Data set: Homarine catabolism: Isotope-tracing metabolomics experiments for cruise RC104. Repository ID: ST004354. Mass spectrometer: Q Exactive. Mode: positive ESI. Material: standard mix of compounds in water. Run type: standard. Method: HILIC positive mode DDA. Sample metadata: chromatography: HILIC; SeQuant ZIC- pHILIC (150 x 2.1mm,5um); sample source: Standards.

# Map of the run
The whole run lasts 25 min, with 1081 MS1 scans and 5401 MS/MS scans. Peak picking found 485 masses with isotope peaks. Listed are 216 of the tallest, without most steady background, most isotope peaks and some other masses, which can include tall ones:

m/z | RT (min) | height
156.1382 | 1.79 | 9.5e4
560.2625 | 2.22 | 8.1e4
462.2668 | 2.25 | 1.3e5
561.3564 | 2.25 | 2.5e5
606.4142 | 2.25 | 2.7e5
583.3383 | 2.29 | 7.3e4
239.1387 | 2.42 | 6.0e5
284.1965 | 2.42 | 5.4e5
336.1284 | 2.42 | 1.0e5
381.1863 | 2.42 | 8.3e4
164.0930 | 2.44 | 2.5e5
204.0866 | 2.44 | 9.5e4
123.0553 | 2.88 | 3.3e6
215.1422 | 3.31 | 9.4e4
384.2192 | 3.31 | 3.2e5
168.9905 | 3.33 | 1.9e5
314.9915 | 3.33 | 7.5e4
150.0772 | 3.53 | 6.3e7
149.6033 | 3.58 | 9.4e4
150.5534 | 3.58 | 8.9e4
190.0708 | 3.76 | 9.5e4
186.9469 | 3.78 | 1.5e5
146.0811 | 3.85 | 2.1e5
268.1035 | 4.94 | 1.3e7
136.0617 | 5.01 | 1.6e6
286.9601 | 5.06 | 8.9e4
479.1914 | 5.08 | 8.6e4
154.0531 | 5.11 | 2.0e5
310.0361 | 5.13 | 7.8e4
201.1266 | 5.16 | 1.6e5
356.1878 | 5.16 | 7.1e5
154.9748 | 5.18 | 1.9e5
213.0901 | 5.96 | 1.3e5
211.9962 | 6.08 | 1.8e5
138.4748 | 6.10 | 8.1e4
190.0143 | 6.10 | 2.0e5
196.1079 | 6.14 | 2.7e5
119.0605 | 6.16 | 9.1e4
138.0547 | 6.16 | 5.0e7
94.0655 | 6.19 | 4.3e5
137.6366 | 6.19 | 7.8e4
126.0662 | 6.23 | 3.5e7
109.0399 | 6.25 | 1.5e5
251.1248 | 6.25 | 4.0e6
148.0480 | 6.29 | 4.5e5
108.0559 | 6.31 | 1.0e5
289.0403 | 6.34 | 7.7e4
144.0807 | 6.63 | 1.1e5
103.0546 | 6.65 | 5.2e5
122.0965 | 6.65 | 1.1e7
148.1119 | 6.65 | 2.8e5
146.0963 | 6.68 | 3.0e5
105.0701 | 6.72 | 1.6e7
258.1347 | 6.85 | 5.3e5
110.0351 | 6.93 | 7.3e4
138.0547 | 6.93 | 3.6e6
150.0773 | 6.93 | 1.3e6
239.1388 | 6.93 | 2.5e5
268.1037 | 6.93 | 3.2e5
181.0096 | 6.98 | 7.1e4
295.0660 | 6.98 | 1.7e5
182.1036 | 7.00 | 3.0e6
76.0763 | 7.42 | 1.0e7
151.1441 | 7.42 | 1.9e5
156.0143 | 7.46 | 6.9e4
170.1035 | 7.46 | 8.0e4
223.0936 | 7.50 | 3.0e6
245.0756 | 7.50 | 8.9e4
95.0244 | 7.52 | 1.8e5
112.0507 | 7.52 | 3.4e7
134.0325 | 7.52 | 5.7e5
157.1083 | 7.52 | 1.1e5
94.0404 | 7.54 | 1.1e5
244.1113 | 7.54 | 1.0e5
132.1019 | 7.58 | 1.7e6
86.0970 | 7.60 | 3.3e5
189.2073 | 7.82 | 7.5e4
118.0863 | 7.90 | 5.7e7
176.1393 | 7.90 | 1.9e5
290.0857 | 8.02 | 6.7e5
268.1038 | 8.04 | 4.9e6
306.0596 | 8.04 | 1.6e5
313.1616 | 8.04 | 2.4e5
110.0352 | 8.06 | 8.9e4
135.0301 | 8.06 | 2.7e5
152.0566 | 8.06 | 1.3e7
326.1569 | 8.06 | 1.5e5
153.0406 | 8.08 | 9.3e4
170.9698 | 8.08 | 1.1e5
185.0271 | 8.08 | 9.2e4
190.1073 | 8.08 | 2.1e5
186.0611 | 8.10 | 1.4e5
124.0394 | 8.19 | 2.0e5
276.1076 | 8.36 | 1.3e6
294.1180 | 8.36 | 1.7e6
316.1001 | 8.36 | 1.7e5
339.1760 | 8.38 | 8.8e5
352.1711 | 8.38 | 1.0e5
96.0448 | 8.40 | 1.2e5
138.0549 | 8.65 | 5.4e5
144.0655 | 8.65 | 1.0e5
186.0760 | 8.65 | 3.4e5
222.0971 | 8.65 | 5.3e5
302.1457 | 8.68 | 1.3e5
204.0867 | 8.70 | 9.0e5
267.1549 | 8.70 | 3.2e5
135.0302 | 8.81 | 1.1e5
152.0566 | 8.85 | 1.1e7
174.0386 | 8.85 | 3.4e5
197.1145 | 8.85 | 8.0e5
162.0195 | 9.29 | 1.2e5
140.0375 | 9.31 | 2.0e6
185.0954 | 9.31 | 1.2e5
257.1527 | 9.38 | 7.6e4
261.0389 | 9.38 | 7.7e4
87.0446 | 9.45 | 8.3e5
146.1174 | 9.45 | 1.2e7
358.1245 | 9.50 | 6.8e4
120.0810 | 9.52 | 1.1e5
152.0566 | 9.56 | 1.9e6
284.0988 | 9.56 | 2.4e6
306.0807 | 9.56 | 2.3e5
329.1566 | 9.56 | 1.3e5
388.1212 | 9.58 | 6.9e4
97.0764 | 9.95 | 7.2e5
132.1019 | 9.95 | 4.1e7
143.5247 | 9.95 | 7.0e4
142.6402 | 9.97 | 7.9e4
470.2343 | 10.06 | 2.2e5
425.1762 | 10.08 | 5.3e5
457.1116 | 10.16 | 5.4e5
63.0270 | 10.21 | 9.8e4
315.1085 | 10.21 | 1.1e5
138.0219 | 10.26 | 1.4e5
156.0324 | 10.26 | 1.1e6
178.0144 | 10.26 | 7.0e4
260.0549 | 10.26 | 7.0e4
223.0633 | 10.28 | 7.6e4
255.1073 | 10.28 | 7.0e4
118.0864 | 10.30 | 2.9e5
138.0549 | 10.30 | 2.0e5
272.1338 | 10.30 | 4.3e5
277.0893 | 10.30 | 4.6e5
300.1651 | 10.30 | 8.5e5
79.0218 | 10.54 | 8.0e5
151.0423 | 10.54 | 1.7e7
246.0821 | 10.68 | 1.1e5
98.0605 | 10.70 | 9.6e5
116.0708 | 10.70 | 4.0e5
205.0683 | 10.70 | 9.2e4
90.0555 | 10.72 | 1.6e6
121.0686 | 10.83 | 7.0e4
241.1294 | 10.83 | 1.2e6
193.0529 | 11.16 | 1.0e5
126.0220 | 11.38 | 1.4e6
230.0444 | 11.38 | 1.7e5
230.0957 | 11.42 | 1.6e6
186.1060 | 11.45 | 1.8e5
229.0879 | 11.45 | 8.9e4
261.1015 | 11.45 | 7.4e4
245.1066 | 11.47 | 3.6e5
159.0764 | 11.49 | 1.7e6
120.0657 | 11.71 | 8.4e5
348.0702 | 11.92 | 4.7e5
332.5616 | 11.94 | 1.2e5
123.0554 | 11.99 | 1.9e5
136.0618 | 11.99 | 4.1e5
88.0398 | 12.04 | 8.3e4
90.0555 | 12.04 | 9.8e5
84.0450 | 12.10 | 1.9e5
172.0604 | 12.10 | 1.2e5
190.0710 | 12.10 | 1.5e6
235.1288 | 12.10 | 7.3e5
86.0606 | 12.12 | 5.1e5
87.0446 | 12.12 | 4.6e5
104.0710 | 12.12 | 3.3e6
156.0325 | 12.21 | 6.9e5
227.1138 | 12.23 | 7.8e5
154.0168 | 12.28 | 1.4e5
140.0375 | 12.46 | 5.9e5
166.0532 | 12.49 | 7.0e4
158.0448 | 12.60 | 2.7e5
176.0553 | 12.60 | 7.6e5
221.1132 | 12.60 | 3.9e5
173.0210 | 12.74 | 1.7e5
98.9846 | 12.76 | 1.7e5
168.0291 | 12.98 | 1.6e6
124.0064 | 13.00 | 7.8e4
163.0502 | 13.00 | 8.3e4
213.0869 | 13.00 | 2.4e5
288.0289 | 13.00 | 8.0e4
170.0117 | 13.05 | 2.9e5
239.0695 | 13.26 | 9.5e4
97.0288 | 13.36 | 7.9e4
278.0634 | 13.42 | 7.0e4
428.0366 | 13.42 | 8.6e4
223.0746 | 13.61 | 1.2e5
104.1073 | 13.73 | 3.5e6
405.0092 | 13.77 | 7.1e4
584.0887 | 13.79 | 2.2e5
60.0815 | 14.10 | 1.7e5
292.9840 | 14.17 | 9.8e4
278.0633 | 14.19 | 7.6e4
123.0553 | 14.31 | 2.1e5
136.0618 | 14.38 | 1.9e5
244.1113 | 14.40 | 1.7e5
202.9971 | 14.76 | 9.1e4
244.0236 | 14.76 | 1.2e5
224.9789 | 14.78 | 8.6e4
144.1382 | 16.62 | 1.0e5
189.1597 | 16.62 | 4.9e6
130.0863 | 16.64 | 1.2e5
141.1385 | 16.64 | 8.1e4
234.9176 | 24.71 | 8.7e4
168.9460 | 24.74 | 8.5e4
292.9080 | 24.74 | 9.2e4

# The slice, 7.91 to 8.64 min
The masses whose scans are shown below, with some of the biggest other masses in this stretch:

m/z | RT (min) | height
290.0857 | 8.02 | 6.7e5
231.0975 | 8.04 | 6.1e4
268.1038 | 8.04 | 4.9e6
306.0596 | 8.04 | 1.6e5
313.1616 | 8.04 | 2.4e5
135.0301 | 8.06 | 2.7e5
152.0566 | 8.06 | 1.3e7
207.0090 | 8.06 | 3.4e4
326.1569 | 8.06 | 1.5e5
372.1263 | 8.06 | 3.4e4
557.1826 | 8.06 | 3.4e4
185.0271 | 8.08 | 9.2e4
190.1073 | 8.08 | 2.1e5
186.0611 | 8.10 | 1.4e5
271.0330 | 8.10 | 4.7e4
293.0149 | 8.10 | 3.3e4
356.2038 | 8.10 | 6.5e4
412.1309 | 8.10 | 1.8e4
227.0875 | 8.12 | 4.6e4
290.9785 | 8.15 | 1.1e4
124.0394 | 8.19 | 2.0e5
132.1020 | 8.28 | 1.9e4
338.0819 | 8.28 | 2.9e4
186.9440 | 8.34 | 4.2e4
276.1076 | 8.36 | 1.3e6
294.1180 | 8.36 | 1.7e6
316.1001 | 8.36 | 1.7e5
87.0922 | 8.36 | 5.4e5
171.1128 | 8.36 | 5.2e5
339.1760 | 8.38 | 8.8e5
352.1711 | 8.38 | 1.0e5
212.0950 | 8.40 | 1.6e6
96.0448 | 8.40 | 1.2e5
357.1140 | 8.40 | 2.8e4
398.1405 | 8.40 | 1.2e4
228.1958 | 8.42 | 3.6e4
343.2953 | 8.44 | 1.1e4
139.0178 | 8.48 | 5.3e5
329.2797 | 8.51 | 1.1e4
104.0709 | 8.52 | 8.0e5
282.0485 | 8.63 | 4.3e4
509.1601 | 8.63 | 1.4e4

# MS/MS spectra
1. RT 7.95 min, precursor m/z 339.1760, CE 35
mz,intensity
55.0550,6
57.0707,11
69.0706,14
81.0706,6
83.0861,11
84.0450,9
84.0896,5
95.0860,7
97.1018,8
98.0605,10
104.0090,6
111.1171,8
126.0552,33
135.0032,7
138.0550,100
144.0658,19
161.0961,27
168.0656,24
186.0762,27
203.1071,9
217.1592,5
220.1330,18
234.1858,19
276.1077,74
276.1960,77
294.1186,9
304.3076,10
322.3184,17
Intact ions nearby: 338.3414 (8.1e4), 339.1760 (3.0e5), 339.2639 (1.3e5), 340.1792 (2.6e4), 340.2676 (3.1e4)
Likely formula C13H23NO8 ([M+NH4]+, ion C13H27N2O8+).
Assigned peaks:
55.0550: C4H7+
57.0707: C4H9+
69.0706: C5H9+
81.0706: C6H9+
83.0861: C6H11+
84.0450: C4H6NO+
95.0860: C7H11+
97.1018: C7H13+
98.0605: C5H8NO+
111.1171: C8H15+
126.0552: C6H8NO2+
135.0032: C2H3N2O5+
138.0550: C7H8NO2+
144.0658: C6H10NO3+
161.0961: C11H13O+
168.0656: C8H10NO3+
186.0762: C8H12NO4+
276.1077: C11H18NO7+
294.1186: C11H20NO8+ (C2H7N lost)

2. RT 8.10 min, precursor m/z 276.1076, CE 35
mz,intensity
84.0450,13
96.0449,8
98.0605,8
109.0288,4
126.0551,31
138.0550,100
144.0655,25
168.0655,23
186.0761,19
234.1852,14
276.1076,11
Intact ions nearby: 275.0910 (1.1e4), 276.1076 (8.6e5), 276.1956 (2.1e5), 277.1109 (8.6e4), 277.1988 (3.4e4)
Composition C11H18NO7+; not identified further. Likely class: Organooxygen compounds.
Assigned peaks:
84.0450: C4H6NO+
96.0449: C5H6NO+
98.0605: C5H8NO+
126.0551: C6H8NO2+
138.0550: C7H8NO2+
144.0655: C6H10NO3+
168.0655: C8H10NO3+
186.0761: C8H12NO4+ (C3H6O3 lost)
276.1076: C11H18NO7+ precursor

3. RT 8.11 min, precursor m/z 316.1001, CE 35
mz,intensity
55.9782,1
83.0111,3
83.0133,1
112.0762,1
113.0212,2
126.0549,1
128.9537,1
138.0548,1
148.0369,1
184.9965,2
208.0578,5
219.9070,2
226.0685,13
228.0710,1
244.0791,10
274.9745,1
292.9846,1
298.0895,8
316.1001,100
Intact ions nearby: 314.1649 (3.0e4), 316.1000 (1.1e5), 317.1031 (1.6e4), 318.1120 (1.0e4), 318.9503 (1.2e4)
[M+Na]+ of C11H19NO8; probably N-Acetylmuramic Acid, CC(=O)NC1C(O)OC(CO)C(O)C1OC(C)C(=O)O or a near isomer.
Possible structures for C11H19NO8 [M+Na]+ (probability):
44% N-Acetylmuramic Acid, CC(=O)NC1C(O)OC(CO)C(O)C1OC(C)C(=O)O
5% 2-Acetamido-4-O-(1-carboxyethyl)-2-deoxyglucose, CC(=O)NC1C(O)OC(CO)C(OC(C)C(=O)O)C1O
3% CC(=O)NC(C=O)C(OCCC(=O)O)C(O)C(O)CO
48% other
Assigned peaks:
83.0111: C2H4NaO2+
83.0133: C4H3O2+
112.0762: C6H10NO+
113.0212: C3H6NaO3+
126.0549: C6H8NO2+
138.0548: C7H8NO2+
148.0369: C6H7NNaO2+
208.0578: C8H11NNaO4+
226.0685: C8H13NNaO5+ (C3H6O3 lost)
244.0791: C8H15NNaO6+ (C3H4O2 lost)
298.0895: C11H17NNaO7+ (H2O lost)
316.1001: C11H19NNaO8+ precursor

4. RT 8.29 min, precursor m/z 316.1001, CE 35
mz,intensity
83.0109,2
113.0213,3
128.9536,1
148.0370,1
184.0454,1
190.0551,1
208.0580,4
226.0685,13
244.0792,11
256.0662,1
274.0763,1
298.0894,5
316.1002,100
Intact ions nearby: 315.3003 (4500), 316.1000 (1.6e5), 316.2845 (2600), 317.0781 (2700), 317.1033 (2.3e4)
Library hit: N-Acetylmuramic Acid; C11H19NO8; [M+Na]+; CC(=O)NC1C(O)OC(CO)C(O)C1OC(C)C(=O)O.
Assigned peaks:
83.0109: C2H4NaO2+
113.0213: C3H6NaO3+
148.0370: C6H7NNaO2+
208.0580: C8H11NNaO4+
226.0685: C8H13NNaO5+ (C3H6O3 lost)
244.0792: C8H15NNaO6+ (C3H4O2 lost)
316.1002: C11H19NNaO8+ precursor

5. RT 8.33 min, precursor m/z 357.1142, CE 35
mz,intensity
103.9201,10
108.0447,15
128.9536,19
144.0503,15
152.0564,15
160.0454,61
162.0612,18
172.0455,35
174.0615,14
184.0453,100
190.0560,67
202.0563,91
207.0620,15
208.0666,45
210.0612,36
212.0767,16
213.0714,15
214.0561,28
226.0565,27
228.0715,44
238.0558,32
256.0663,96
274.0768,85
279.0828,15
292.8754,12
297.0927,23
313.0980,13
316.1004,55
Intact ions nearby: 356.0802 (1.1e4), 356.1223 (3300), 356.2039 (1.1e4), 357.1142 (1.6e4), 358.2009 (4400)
Mass differences fit C5H7NO3 to 228.0715. By mass alone: 108.0447 C6H6NO+.

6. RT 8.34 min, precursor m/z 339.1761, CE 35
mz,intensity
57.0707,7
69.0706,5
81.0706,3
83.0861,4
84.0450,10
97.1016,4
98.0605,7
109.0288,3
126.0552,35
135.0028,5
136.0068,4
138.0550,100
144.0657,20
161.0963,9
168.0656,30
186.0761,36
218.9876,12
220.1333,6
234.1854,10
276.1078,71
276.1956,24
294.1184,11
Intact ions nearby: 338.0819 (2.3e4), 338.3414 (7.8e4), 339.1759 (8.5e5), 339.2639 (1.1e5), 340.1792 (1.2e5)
Likely formula C13H23NO8 ([M+NH4]+, ion C13H27N2O8+).
Assigned peaks:
57.0707: C4H9+
69.0706: C5H9+
83.0861: C6H11+
84.0450: C4H6NO+
97.1016: C7H13+
98.0605: C5H8NO+
126.0552: C6H8NO2+
138.0550: C7H8NO2+
144.0657: C6H10NO3+
161.0963: C11H13O+
168.0656: C8H10NO3+
186.0761: C8H12NO4+
276.1078: C11H18NO7+
294.1184: C11H20NO8+ (C2H7N lost)

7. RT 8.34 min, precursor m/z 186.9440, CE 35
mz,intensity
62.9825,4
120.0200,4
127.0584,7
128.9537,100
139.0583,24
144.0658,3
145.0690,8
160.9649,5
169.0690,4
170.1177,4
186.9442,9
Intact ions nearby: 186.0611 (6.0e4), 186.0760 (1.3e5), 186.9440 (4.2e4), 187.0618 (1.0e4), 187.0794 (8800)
Reads as inorganic or metal-containing ion.

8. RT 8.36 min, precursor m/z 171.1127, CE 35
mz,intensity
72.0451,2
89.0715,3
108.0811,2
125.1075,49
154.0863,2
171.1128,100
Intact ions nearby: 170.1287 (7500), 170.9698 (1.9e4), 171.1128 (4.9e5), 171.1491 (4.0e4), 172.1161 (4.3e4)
Likely formula C8H14N2O2 ([M+H]+, ion C8H15N2O2+). Likely class: Carboxylic acids and derivatives.
Assigned peaks:
72.0451: C3H6NO+ (C5H9NO lost)
89.0715: C3H9N2O+ (C5H6O lost)
125.1075: C7H13N2+ (CH2O2 lost)
154.0863: C8H12NO2+ (NH3 lost)
171.1128: C8H15N2O2+ precursor

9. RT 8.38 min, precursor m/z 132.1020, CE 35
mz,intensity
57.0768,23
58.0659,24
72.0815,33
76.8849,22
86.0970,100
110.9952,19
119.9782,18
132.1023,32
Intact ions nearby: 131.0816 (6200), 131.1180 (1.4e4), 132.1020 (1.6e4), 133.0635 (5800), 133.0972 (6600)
Likely formula C6H13NO2 ([M+H]+, ion C6H14NO2+). Likely class: Carboxylic acids and derivatives.
Possible structures for C6H13NO2 [M+H]+ (probability):
12% Isoleucine, CCC(C)C(N)C(=O)O
3% N-Me-Nva-OH.HCl, CCCC(NC)C(=O)O
85% other
Assigned peaks:
58.0659: C3H8N+ (C3H6O2 lost)
72.0815: C4H10N+ (C2H4O2 lost)
86.0970: C5H12N+ (CH2O2 lost)
132.1023: C6H14NO2+ precursor

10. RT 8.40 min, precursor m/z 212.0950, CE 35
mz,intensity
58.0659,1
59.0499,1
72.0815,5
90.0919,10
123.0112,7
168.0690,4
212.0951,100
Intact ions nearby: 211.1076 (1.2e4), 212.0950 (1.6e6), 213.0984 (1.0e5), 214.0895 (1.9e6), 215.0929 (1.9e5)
Composition C7H18NO4S+; not identified further.
Assigned peaks:
58.0659: C3H8N+
59.0499: C3H7O+
72.0815: C4H10N+
90.0919: C4H12NO+
123.0112: C3H7O3S+ (C4H11NO lost)
168.0690: C5H14NO3S+ (C2H4O lost)
212.0951: C7H18NO4S+ precursor

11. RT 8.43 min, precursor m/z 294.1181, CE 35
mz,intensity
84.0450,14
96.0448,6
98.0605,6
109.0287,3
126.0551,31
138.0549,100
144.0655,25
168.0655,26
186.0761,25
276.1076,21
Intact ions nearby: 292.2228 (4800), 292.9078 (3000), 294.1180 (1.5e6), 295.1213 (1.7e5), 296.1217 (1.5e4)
This mass peaks at the same time as that of scan 3, and the two masses fit one molecule, C11H19NO8, as [M+Na]+ there and [M+H]+ here. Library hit: N-Acetylmuramic Acid; C11H19NO8; [M+H]+; CC(=O)NC1C(O)OC(CO)C(O)C1OC(C)C(=O)O.
Assigned peaks:
84.0450: C4H6NO+
96.0448: C5H6NO+
98.0605: C5H8NO+
109.0287: C6H5O2+
126.0551: C6H8NO2+
138.0549: C7H8NO2+
144.0655: C6H10NO3+
168.0655: C8H10NO3+
186.0761: C8H12NO4+
276.1076: C11H18NO7+ (H2O lost)

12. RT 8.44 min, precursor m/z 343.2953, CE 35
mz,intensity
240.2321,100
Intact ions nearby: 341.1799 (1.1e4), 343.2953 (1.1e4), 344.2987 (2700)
C19H39N2O3, seen as [M]+. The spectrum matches Lauramidopropyl betaine, O=C(CCCCCCCCCCC)NCCC[N+](C)(C)CC(=O)O (MSI level 2). Branching and double-bond position are not determined by this spectrum.
Assigned peaks:
240.2321: C15H30NO+

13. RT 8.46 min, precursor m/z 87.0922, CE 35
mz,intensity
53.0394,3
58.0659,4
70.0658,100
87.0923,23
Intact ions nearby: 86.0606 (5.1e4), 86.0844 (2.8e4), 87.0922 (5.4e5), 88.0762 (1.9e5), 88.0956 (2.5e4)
Likely formula C4H10N2 ([M+H]+, ion C4H11N2+).
Possible structures for C4H10N2 [M+H]+ (probability):
11% 2-methylprop-1-ene-1,1-diamine, CC(C)=C(N)N
4% 1-imino-2-methylpropan-2-amine, CC(C)(N)C=N
4% but-3-ene-1,1-diamine, C=CCC(N)N
4% 2-(methylideneamino)propan-2-amine, C=NC(C)(C)N
3% pyrrolidin-3-amine, NC1CCNC1
74% other
Assigned peaks:
70.0658: C4H8N+ (NH3 lost)
87.0923: C4H11N2+ precursor

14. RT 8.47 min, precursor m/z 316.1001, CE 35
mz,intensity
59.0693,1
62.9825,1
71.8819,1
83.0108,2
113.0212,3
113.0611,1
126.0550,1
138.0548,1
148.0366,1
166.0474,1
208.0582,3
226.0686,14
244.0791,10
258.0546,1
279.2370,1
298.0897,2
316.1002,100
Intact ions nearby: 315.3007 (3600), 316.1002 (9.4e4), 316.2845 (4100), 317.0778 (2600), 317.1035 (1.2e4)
C11H19NO8, seen as [M+Na]+. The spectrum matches N-Acetylmuramic Acid, CC(=O)NC1C(O)OC(CO)C(O)C1OC(C)C(=O)O (MSI level 2).
Assigned peaks:
83.0108: C2H4NaO2+
113.0212: C3H6NaO3+
126.0550: C6H8NO2+
138.0548: C7H8NO2+
148.0366: C6H7NNaO2+
166.0474: C6H9NNaO3+
208.0582: C8H11NNaO4+
226.0686: C8H13NNaO5+ (C3H6O3 lost)
244.0791: C8H15NNaO6+ (C3H4O2 lost)
298.0897: C11H17NNaO7+ (H2O lost)
316.1002: C11H19NNaO8+ precursor

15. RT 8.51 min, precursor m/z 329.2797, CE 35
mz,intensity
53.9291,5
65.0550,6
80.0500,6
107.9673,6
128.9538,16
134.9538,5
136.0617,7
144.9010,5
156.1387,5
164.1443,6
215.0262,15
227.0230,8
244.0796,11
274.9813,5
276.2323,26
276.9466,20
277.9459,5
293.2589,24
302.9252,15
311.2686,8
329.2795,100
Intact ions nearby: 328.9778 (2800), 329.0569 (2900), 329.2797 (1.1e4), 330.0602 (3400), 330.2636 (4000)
Composition C18H37N2O3+; not identified further. A better scan would help confirm this.

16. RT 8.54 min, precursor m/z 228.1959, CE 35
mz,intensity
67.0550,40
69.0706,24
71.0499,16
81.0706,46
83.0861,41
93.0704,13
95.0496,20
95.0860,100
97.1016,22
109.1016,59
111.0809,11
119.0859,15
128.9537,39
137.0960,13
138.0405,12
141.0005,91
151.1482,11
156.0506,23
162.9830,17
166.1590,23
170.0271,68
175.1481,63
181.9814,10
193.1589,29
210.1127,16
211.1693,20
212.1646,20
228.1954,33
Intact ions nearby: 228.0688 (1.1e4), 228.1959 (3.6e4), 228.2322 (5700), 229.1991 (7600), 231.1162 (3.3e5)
Likely formula C13H25NO2 ([M+H]+, ion C13H26NO2+).
Possible structures for C13H25NO2 [M+H]+ (probability):
33% 13-aminotridec-8-enoic acid, NCCCCC=CCCCCCCC(=O)O
67% other
Assigned peaks:
67.0550: C5H7+
69.0706: C5H9+
71.0499: C4H7O+
81.0706: C6H9+
83.0861: C6H11+
93.0704: C7H9+
95.0496: C6H7O+
95.0860: C7H11+
97.1016: C7H13+
109.1016: C8H13+
111.0809: C7H11O+
119.0859: C9H11+
151.1482: C11H19+ (C2H7NO2 lost)
166.1590: C11H20N+ (C2H6O2 lost)
175.1481: C13H19+ (2 H2O + NH3 lost)
193.1589: C13H21O+ (H2O + NH3 lost)
211.1693: C13H23O2+ (NH3 lost)
212.1646: C12H22NO2+ (CH4 lost)
228.1954: C13H26NO2+ precursor

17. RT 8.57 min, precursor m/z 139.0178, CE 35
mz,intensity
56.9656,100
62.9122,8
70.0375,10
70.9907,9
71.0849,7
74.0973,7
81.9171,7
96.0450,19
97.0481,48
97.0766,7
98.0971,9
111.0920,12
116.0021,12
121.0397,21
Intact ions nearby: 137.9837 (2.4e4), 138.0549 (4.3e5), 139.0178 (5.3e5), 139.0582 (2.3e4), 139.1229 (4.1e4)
No confident match or formula.

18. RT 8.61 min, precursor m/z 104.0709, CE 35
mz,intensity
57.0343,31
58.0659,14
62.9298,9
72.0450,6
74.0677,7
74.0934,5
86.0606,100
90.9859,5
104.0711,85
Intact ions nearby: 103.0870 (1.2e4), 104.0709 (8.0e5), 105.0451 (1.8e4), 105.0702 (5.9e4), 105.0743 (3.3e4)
[M+H]+ of C4H9NO2, probably 3-aminoisobutanoic acid, CC(CN)C(=O)O.
Possible structures for C4H9NO2 [M+H]+ (probability):
79% 3-aminoisobutanoic acid, CC(CN)C(=O)O
21% other
Assigned peaks:
57.0343: C3H5O+ (CH5NO lost)
58.0659: C3H8N+ (CH2O2 lost)
72.0450: C3H6NO+ (CH4O lost)
86.0606: C4H8NO+ (H2O lost)
104.0711: C4H10NO2+ precursor

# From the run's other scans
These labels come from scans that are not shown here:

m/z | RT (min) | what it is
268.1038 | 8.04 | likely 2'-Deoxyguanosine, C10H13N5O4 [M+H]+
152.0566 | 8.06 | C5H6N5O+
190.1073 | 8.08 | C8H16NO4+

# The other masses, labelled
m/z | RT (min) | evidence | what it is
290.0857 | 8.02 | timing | probably [M+Na]+ of the molecule that gives 268.1038 (likely 2'-Deoxyguanosine)
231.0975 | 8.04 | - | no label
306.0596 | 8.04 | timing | probably [M+K]+ of the molecule that gives 268.1038 (likely 2'-Deoxyguanosine)
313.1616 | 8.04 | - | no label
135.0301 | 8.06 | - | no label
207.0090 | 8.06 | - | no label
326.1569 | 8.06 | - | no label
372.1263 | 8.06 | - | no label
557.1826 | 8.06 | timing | probably [2M+Na]+ of the molecule that gives 268.1038 (likely 2'-Deoxyguanosine)
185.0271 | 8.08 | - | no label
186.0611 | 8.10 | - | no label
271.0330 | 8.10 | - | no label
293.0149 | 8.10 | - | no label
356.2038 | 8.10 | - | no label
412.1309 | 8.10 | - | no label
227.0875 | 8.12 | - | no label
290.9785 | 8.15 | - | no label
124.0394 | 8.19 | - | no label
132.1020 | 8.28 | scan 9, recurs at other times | probably C6H13NO2 [M+H]+ (perhaps background, or a peak's tail)
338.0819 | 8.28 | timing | probably [M+2Na-H]+ of the molecule that gives 294.1180 (putatively N-Acetylmuramic Acid)
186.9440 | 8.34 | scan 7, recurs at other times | probably an inorganic or metal-containing ion (perhaps background, or a peak's tail)
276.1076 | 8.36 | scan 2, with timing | probably [M+H-H2O]+ of the molecule that gives 294.1180 (putatively N-Acetylmuramic Acid)
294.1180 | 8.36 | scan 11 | putatively N-Acetylmuramic Acid, C11H19NO8 [M+H]+
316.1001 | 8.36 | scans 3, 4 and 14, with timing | probably [M+Na]+ of the molecule that gives 294.1180 (putatively N-Acetylmuramic Acid)
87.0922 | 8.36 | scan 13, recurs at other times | probably C4H10N2 [M+H]+ (perhaps background, or a peak's tail)
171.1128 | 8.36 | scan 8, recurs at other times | probably C8H14N2O2 [M+H]+ (perhaps background, or a peak's tail)
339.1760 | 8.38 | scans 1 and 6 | probably C13H23NO8 [M+NH4]+
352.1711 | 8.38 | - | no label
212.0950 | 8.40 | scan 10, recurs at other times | C7H18NO4S+ (perhaps background, or a peak's tail)
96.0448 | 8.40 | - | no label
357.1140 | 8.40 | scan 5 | no label
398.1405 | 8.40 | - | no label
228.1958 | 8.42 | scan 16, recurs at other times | probably C13H25NO2 [M+H]+ (perhaps background, or a peak's tail)
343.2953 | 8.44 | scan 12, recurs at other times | putatively Lauramidopropyl betaine or an isomer, C19H39N2O3 [M]+, usually a lab contaminant (perhaps background, or a peak's tail)
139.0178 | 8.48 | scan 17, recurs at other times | no label (perhaps background, or a peak's tail)
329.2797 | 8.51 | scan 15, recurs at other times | probably C18H37N2O3+ (perhaps background, or a peak's tail)
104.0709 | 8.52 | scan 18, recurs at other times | likely 3-aminoisobutanoic acid, C4H9NO2 [M+H]+ (perhaps background, or a peak's tail)
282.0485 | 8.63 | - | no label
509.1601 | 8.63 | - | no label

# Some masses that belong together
- At 8.04 min, 4 masses probably come from one molecule, likely 2'-Deoxyguanosine (C10H13N5O4): 268.1038 [M+H]+, 290.0857 [M+Na]+, 306.0596 [M+K]+ and 557.1826 [2M+Na]+.
- At 8.36 min, 4 masses probably come from one molecule, putatively N-Acetylmuramic Acid (C11H19NO8): 294.1180 [M+H]+, 316.1001 [M+Na]+, 276.1076 [M+H-H2O]+ and 338.0819 [M+2Na-H]+.